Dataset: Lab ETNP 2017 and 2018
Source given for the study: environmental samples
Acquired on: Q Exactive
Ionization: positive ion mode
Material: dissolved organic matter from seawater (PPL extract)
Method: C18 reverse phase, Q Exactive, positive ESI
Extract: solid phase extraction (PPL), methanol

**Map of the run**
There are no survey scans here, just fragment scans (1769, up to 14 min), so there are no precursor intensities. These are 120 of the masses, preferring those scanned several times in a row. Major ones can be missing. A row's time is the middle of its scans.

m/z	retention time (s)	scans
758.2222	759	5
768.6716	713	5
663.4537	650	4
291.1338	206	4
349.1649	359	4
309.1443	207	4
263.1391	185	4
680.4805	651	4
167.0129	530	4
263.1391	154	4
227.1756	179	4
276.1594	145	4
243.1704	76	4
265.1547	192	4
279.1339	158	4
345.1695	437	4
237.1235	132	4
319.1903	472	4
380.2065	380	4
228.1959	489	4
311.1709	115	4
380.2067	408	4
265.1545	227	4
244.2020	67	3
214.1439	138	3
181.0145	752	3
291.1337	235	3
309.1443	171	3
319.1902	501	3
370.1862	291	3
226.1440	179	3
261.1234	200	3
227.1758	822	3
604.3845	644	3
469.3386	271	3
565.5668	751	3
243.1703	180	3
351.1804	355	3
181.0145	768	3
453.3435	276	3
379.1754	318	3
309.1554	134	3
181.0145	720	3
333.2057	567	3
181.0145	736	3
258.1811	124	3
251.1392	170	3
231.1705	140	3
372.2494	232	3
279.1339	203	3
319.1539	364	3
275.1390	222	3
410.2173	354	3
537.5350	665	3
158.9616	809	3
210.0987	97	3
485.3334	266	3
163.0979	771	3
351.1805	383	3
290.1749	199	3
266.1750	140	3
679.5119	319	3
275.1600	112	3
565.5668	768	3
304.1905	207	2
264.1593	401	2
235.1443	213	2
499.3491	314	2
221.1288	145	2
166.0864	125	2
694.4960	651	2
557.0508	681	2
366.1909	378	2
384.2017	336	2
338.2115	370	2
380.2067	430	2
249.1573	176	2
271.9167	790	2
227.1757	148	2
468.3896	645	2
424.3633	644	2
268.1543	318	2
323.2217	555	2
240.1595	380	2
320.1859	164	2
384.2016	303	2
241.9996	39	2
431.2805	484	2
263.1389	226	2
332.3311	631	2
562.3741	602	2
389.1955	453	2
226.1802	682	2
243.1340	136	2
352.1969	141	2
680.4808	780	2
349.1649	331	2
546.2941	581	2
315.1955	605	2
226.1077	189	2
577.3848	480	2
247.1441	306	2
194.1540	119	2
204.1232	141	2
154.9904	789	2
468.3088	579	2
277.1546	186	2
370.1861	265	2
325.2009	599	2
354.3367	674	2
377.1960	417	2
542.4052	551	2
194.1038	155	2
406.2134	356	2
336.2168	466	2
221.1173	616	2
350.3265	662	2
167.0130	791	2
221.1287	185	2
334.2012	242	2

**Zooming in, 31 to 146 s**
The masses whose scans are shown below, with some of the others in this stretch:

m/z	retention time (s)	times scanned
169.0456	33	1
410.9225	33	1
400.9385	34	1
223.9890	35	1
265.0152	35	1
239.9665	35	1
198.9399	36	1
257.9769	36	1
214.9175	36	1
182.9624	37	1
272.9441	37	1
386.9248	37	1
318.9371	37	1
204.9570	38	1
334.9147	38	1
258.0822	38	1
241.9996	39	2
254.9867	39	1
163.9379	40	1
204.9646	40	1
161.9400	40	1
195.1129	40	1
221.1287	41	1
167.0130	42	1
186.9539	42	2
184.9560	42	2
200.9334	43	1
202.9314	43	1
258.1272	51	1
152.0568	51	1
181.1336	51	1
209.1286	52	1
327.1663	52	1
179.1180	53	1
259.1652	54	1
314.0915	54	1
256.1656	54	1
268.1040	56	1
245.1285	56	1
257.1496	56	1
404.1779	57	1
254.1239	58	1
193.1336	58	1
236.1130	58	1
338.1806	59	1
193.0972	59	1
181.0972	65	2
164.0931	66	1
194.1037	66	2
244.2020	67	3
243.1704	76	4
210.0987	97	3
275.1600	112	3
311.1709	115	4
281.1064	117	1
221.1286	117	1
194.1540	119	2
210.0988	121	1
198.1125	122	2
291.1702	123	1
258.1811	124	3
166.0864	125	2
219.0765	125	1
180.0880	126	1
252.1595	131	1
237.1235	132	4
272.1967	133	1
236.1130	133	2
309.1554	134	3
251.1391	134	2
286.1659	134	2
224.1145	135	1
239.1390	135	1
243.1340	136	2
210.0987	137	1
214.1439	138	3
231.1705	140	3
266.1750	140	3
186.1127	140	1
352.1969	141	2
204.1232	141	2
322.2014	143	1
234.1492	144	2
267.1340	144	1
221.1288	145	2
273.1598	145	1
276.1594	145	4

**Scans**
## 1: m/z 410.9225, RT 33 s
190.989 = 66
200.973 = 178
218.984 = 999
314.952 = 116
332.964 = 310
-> Likely inorganic or metal-containing ion.

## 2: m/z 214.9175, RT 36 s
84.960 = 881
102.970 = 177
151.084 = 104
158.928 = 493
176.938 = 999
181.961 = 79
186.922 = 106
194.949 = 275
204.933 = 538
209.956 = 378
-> Likely inorganic or metal-containing ion.

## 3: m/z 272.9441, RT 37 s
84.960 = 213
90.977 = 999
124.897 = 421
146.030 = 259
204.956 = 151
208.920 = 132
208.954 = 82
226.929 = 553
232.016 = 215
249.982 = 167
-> Likely inorganic or metal-containing ion.

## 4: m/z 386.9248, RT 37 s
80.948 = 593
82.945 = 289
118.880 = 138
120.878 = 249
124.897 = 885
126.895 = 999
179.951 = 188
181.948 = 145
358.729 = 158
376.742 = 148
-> Likely inorganic or metal-containing ion.

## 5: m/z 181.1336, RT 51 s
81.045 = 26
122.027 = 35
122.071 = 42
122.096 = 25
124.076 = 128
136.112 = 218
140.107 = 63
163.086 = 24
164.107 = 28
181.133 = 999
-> The ion is C10H17N2O+.
Peak assignments: 81.045: C4H5N2+ | 122.096: C8H12N+ (loss of C2H5NO) | 124.076: C7H10NO+ (loss of C3H7N) | 136.112: C9H14N+ (loss of CH3NO) | 140.107: C8H14NO+ (loss of C2H3N) | 164.107: C10H14NO+ (loss of NH3) | 181.133: precursor

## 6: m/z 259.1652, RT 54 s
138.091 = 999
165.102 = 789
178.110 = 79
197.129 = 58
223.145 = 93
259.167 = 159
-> Tentative composition C12H23N2O4+.
Peak assignments: 138.091: C8H12NO+ | 165.102: C9H13N2O+ | 197.129: C10H17N2O2+ (loss of C2H6O2) | 223.145: C12H19N2O2+ (loss of 2 H2O) | 259.167: precursor

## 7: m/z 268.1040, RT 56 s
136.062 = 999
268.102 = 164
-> [M+H]+ of C10H13N5O4; a weak lead is Adenosine, Nc1ncnc2c1ncn2C1OC(CO)C(O)C1O or something close to it.
Peak assignments: 136.062: C5H6N5+ | 268.102: precursor
Possible structures for C10H13N5O4 [M+H]+ (probability): Adenosine, Nc1ncnc2c1ncn2C1OC(CO)C(O)C1O, p=0.38 | not listed, p=0.62

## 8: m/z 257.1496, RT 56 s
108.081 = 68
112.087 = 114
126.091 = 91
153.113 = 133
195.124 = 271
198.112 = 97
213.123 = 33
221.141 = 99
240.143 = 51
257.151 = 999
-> Low-mass fragments fit 153.113 C7H13N4+, 126.091 C7H12NO+, 112.087 C5H10N3+, 108.081 C7H10N+.

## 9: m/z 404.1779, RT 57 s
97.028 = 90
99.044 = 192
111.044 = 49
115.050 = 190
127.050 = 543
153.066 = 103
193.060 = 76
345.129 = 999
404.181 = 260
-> Low-mass fragments fit 153.066 C7H9N2O2+, 127.050 C5H7N2O2+, 115.050 C4H7N2O2+, 99.044 C5H7O2+, 97.028 C5H5O2+.

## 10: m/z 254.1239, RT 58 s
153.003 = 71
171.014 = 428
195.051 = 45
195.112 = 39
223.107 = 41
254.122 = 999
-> Tentative composition C9H20NO7+. Another ion of the same compound would help confirm this.

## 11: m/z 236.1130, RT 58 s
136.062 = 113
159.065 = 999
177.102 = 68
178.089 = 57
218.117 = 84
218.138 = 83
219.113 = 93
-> [M+NH4]+ of C9H14O6, probably triacetin, CC(=O)OCC(COC(C)=O)OC(C)=O.
Peak assignments: 159.065: C7H11O4+ (loss of C2H7NO2)
Possible structures for C9H14O6 [M+NH4]+ (probability): triacetin, CC(=O)OCC(COC(C)=O)OC(C)=O, p=0.77 | not listed, p=0.23

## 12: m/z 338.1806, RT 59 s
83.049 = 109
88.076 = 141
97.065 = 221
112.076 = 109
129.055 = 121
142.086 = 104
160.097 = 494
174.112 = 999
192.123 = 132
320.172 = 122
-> The ion is C14H28NO8+. Likely class: Organooxygen compounds.
Peak assignments: 83.049: C5H7O+ | 88.076: C4H10NO+ | 97.065: C6H9O+ | 112.076: C6H10NO+ | 129.055: C6H9O3+ | 142.086: C7H12NO2+ | 160.097: C7H14NO3+ | 174.112: C8H16NO3+ | 192.123: C8H18NO4+

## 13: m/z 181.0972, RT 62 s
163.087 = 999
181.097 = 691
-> The ion is C9H13N2O2+.
Peak assignments: 163.087: C9H11N2O+ (loss of H2O) | 181.097: precursor

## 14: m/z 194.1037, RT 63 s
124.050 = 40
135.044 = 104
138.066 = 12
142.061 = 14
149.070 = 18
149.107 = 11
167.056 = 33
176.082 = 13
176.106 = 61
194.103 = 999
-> Ion C8H12N5O+, likely [M+H]+ of C8H11N5O; structure open.

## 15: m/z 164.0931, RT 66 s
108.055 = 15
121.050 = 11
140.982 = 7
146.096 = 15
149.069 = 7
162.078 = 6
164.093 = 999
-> [M+H]+ of C7H9N5; best candidate, uncertain: 6-dimethylaminopurine, CN(C)c1ncnc2nc[nH]c12.
Peak assignments: 108.055: C5H6N3+ (loss of C2H4N2) | 121.050: C5H5N4+ (loss of C2H5N) | 149.069: C6H7N5+• | 164.093: precursor
Possible structures for C7H9N5 [M+H]+ (probability): 6-dimethylaminopurine, CN(C)c1ncnc2nc[nH]c12, p=0.56 | 8-methyl-7H-pteridin-4-amine, CN1CC=Nc2c(N)ncnc21, p=0.06 | not listed, p=0.38

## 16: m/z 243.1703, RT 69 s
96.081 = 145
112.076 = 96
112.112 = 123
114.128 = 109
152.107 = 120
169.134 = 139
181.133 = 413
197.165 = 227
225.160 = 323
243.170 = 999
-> The ion is C12H23N2O3+.
Peak assignments: 96.081: C6H10N+ | 112.076: C6H10NO+ | 112.112: C7H14N+ | 114.128: C7H16N+ | 152.107: C9H14NO+ (loss of C3H9NO2) | 169.134: C9H17N2O+ (loss of C3H6O2) | 181.133: C10H17N2O+ (loss of C2H6O2) | 197.165: C11H21N2O+ (loss of CH2O2) | 225.160: C12H21N2O2+ (loss of H2O) | 243.170: precursor

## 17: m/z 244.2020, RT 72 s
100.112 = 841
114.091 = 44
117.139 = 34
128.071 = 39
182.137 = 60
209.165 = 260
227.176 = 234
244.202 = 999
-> [M+H]+ of C12H25N3O2; best candidate, uncertain: N'-(6-aminohexyl)hexanediamide, NCCCCCCNC(=O)CCCCC(N)=O.
Peak assignments: 100.112: C6H14N+ | 114.091: C6H12NO+ | 117.139: C6H17N2+ | 128.071: C6H10NO2+ | 209.165: C12H21N2O+ (loss of H2O + NH3) | 227.176: C12H23N2O2+ (loss of NH3) | 244.202: precursor
Possible structures for C12H25N3O2 [M+H]+ (probability): N'-(6-aminohexyl)hexanediamide, NCCCCCCNC(=O)CCCCC(N)=O, p=0.52 | not listed, p=0.48

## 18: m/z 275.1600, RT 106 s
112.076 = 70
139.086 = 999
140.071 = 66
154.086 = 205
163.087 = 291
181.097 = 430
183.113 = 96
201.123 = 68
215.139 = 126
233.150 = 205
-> The ion is C12H23N2O5+.
Peak assignments: 112.076: C6H10NO+ | 139.086: C7H11N2O+ | 140.071: C7H10NO2+ | 154.086: C8H12NO2+ | 163.087: C9H11N2O+ | 181.097: C9H13N2O2+ | 183.113: C9H15N2O2+ (loss of C3H8O3) | 201.123: C9H17N2O3+ (loss of C3H6O2) | 215.139: C10H19N2O3+ (loss of C2H4O2) | 233.150: C10H21N2O4+ (loss of C2H2O)

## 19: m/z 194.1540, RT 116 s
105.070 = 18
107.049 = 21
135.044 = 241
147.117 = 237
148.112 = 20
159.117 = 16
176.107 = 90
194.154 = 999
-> Tentative composition C12H20NO+.

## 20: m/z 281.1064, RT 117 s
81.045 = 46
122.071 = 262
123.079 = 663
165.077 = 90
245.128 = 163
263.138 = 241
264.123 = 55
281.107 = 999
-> Ion C12H17N4O2S+, likely [M+H]+ of C12H16N4O2S; structure open.
Peak assignments: 81.045: C4H5N2+ | 122.071: C6H8N3+ | 123.079: C6H9N3+• | 165.077: C7H9N4O+ | 281.107: precursor
Possible structures (probability): Cc1ncc(Cn2c(C)c(CCO)sc2=O)c(N)n1 as [M+H]+, p=0.37 | Cc1ncc(C[n+]2csc(C(O)CO)c2C)c(N)n1 as [M]+, p=0.09 | not listed, p=0.54

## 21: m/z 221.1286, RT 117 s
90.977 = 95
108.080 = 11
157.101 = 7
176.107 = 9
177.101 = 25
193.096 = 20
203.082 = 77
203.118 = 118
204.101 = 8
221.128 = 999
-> The ion is C12H17N2O2+.

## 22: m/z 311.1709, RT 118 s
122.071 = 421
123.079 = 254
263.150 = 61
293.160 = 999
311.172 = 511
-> Candidate ion formulas, none certain: C14H23N4O4+ 0.72. Top candidate: [M+H]+ of C14H22N4O4. If C14H23N4O4+: assigned ions: 293.160 C14H21N4O3+, 263.150 C13H19N4O2+, 122.071 C6H8N3+. Losses from the precursor: H2O to 293.160.

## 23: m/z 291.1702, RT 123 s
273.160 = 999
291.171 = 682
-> [M+H]+ of C16H22N2O3; a weak lead is Procaterol, CCC(NC(C)C)C(O)c1ccc(O)c2nc(O)ccc12 or something close to it.
Peak assignments: 273.160: C16H21N2O2+ (loss of H2O) | 291.171: precursor
Possible structures for C16H22N2O3 [M+H]+ (probability): Procaterol, CCC(NC(C)C)C(O)c1ccc(O)c2nc(O)ccc12, p=0.39 | CC1CC23NC4CCN2C(=O)CCC32C(CC(=O)C42)C1O (in silico), p=0.03 | not listed, p=0.58

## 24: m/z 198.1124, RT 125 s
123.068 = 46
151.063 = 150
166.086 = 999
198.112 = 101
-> Ion C10H16NO3+, likely [M+H]+ of C10H15NO3; structure open.
Peak assignments: 151.063: C8H9NO2+• | 166.086: C9H12NO2+ (loss of CH4O) | 198.112: precursor

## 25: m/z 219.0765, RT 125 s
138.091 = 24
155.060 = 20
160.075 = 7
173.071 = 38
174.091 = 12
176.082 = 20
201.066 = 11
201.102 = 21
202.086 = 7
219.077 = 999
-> Tentative composition C11H11N2O3+.

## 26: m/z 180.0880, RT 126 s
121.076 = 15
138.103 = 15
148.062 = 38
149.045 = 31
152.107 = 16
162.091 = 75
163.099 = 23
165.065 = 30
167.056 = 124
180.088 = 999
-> Likely siloxane background ion.

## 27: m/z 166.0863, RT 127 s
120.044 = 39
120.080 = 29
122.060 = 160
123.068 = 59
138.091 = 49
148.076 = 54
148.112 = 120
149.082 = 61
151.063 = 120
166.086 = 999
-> The ion is C9H12NO2+.
Peak assignments: 120.044: C7H6NO+ (loss of C2H6O) | 120.080: C8H10N+ (loss of CH2O2) | 122.060: C7H8NO+ (loss of C2H4O) | 123.068: C7H9NO+• | 138.091: C8H12NO+ (loss of CO) | 148.076: C9H10NO+ (loss of H2O) | 151.063: C8H9NO2+• | 166.086: precursor

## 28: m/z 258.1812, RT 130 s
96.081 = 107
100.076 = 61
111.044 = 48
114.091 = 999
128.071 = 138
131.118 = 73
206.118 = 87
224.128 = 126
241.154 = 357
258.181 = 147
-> Ion C12H24N3O3+, likely [M+H]+ of C12H23N3O3; structure open. Likely class: Fatty Acyls.
Peak assignments: 96.081: C6H10N+ | 100.076: C5H10NO+ | 111.044: C6H7O2+ | 114.091: C6H12NO+ | 128.071: C6H10NO2+ | 131.118: C6H15N2O+ | 241.154: C12H21N2O3+ (loss of NH3) | 258.181: precursor
Possible structures for C12H23N3O3 [M+H]+ (probability): NC(=O)CCCCCNC(=O)CCCCC(N)=O (in silico), p=0.18 | not listed, p=0.82

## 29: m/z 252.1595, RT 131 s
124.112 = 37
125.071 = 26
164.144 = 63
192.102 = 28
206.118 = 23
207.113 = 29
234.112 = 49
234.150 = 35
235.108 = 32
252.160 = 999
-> Tentative composition C14H22NO3+.
Peak assignments: 124.112: C8H14N+ | 164.144: C11H18N+ (loss of C3H4O3) | 192.102: C11H14NO2+ (loss of C3H8O) | 206.118: C12H16NO2+ (loss of C2H6O) | 234.150: C14H20NO2+ (loss of H2O) | 252.160: precursor

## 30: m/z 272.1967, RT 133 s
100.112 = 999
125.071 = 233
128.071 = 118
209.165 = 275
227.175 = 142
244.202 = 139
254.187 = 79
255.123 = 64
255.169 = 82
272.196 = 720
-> Ion C13H26N3O3+, likely [M+H]+ of C13H25N3O3; structure open.
Peak assignments: 100.112: C6H14N+ | 125.071: C6H9N2O+ | 128.071: C6H10NO2+ | 209.165: C12H21N2O+ (loss of CH5NO2) | 227.175: C12H23N2O2+ (loss of CH3NO) | 244.202: C12H26N3O2+ (loss of CO) | 254.187: C13H24N3O2+ (loss of H2O) | 272.196: precursor

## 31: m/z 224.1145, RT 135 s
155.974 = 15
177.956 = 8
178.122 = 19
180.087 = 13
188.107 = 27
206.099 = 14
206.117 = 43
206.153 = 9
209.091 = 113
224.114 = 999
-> Unassigned.

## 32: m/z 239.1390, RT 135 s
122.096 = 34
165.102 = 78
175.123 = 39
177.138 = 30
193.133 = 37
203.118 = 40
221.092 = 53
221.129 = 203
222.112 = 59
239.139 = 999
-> The ion is C12H19N2O3+.
Peak assignments: 122.096: C8H12N+ | 165.102: C9H13N2O+ (loss of C3H6O2) | 175.123: C11H15N2+ (loss of CH2O2 + H2O) | 177.138: C11H17N2+ (loss of CH2O3) | 193.133: C11H17N2O+ (loss of CH2O2) | 203.118: C12H15N2O+ (loss of 2 H2O) | 221.129: C12H17N2O2+ (loss of H2O) | 222.112: C12H16NO3+ (loss of NH3) | 239.139: precursor

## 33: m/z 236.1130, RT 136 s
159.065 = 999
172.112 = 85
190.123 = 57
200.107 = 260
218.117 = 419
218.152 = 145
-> [M+NH4]+ of C9H14O6, probably triacetin, CC(=O)OCC(COC(C)=O)OC(C)=O.
Peak assignments: 159.065: C7H11O4+ (loss of C2H7NO2)
Possible structures for C9H14O6 [M+NH4]+ (probability): triacetin, CC(=O)OCC(COC(C)=O)OC(C)=O, p=0.79 | 1,1-diacetyloxypropan-2-yl acetate, CC(=O)OC(C)C(OC(C)=O)OC(C)=O, p=0.04 | not listed, p=0.17

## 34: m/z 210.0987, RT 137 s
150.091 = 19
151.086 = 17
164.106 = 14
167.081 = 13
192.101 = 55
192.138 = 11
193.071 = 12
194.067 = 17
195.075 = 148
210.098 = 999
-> Ion C8H12N5O2+, likely [M+H]+ of C8H11N5O2; structure open.
Peak assignments: 193.071: C8H9N4O2+ (loss of NH3) | 194.067: C7H8N5O2+ (loss of CH4) | 195.075: C7H9N5O2+• | 210.098: precursor
Possible structures for C8H11N5O2 [M+H]+ (probability): 2-amino-6-methoxy-7,9-dimethylpurin-8-one, COc1nc(N)nc2c1n(C)c(=O)n2C, p=0.09 | 8-hydroxy-6-imino-1,3,9-trimethylpurin-2-one, Cn1c(=N)c2nc(O)n(C)c2n(C)c1=O, p=0.05 | not listed, p=0.86

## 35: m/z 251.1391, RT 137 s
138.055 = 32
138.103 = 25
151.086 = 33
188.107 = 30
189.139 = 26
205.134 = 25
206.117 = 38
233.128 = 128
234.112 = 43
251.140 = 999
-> The ion is C13H19N2O3+. A better scan would help confirm this.
Peak assignments: 138.055: C7H8NO2+ | 151.086: C8H11N2O+ | 188.107: C12H14NO+ (loss of CH5NO2) | 189.139: C12H17N2+ (loss of CH2O3) | 205.134: C12H17N2O+ (loss of CH2O2) | 206.117: C12H16NO2+ (loss of CH3NO) | 233.128: C13H17N2O2+ (loss of H2O) | 234.112: C13H16NO3+ (loss of NH3) | 251.140: precursor

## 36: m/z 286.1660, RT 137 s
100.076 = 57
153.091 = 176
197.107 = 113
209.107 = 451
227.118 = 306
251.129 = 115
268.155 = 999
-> Losses from the precursor: H2O to 268.155, H2O + NH3 to 251.129. Low-mass fragments fit 153.091 C9H13O2+, 100.076 C5H10NO+.

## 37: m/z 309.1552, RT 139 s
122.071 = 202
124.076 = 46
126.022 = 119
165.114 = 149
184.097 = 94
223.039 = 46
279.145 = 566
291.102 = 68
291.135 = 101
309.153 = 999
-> Losses from the precursor: CH2O to 279.145. Low-mass fragments fit 165.114 C8H13N4+, 124.076 C7H10NO+, 122.071 C6H8N3+.

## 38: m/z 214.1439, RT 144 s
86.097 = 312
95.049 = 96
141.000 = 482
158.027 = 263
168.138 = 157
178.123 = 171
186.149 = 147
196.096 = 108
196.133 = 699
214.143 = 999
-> The ion is C11H20NO3+.
Peak assignments: 86.097: C5H12N+ | 95.049: C6H7O+ | 168.138: C10H18NO+ (loss of CH2O2) | 178.123: C11H16NO+ (loss of 2 H2O) | 186.149: C10H20NO2+ (loss of CO) | 196.133: C11H18NO2+ (loss of H2O) | 214.143: precursor

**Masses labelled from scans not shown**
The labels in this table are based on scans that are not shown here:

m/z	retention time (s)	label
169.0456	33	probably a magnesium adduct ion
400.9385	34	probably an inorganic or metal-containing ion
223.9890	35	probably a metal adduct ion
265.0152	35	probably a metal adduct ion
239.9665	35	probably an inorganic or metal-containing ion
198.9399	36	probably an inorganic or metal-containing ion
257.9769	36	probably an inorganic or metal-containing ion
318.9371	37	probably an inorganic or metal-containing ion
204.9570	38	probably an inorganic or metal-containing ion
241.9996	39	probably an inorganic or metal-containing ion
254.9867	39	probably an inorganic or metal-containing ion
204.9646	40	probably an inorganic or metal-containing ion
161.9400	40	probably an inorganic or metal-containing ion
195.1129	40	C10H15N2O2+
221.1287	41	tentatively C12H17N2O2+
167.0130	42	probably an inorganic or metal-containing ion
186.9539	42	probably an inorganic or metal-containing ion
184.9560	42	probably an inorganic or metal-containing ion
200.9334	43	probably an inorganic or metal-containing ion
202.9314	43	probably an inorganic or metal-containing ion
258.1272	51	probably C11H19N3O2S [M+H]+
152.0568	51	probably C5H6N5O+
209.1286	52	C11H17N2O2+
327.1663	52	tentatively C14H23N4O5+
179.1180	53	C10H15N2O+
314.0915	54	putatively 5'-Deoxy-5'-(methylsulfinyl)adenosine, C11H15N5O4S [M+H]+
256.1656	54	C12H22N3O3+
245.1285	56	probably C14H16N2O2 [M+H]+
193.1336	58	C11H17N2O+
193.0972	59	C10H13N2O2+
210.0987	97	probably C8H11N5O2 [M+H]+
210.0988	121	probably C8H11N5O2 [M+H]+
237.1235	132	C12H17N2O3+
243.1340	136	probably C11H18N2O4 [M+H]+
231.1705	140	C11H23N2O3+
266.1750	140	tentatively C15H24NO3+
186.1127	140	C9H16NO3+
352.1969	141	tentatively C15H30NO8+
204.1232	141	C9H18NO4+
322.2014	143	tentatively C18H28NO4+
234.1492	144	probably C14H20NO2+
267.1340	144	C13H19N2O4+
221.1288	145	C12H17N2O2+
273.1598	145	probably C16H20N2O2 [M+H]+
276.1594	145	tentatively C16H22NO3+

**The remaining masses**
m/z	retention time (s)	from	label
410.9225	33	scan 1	probably an inorganic or metal-containing ion
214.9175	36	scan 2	probably an inorganic or metal-containing ion
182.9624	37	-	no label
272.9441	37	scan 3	probably an inorganic or metal-containing ion
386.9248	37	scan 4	probably an inorganic or metal-containing ion
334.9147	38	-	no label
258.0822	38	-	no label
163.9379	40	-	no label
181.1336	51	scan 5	C10H17N2O+
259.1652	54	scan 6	tentatively C12H23N2O4+
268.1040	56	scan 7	tentatively Adenosine or an isomer, C10H13N5O4 [M+H]+
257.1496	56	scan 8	no label
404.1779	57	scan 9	no label
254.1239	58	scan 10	tentatively C9H20NO7+
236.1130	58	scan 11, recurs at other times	likely triacetin, C9H14O6 [M+NH4]+ (perhaps background, or a peak's tail)
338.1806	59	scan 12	C14H28NO8+
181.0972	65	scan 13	C9H13N2O2+
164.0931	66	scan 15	tentatively 6-dimethylaminopurine, C7H9N5 [M+H]+
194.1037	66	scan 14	probably C8H11N5O [M+H]+
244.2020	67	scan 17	tentatively N'-(6-aminohexyl)hexanediamide, C12H25N3O2 [M+H]+, usually a lab contaminant
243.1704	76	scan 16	C12H23N2O3+
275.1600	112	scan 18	C12H23N2O5+
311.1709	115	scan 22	no label
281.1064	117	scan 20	probably C12H16N4O2S [M+H]+
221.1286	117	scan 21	probably C12H17N2O2+
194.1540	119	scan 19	tentatively C12H20NO+
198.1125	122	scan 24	probably C10H15NO3 [M+H]+
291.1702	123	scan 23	tentatively Procaterol or an isomer, C16H22N2O3 [M+H]+
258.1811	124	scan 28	probably C12H23N3O3 [M+H]+
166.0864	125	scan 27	C9H12NO2+
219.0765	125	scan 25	tentatively C11H11N2O3+
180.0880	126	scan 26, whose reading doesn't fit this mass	no label
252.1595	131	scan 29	tentatively C14H22NO3+
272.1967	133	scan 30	probably C13H25N3O3 [M+H]+
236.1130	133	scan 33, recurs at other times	likely triacetin, C9H14O6 [M+NH4]+ (perhaps background, or a peak's tail)
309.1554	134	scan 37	no label
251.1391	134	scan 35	probably C13H19N2O3+
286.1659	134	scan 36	no label
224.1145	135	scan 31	no label
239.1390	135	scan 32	C12H19N2O3+
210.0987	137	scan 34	probably C8H11N5O2 [M+H]+
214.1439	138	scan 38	C11H20NO3+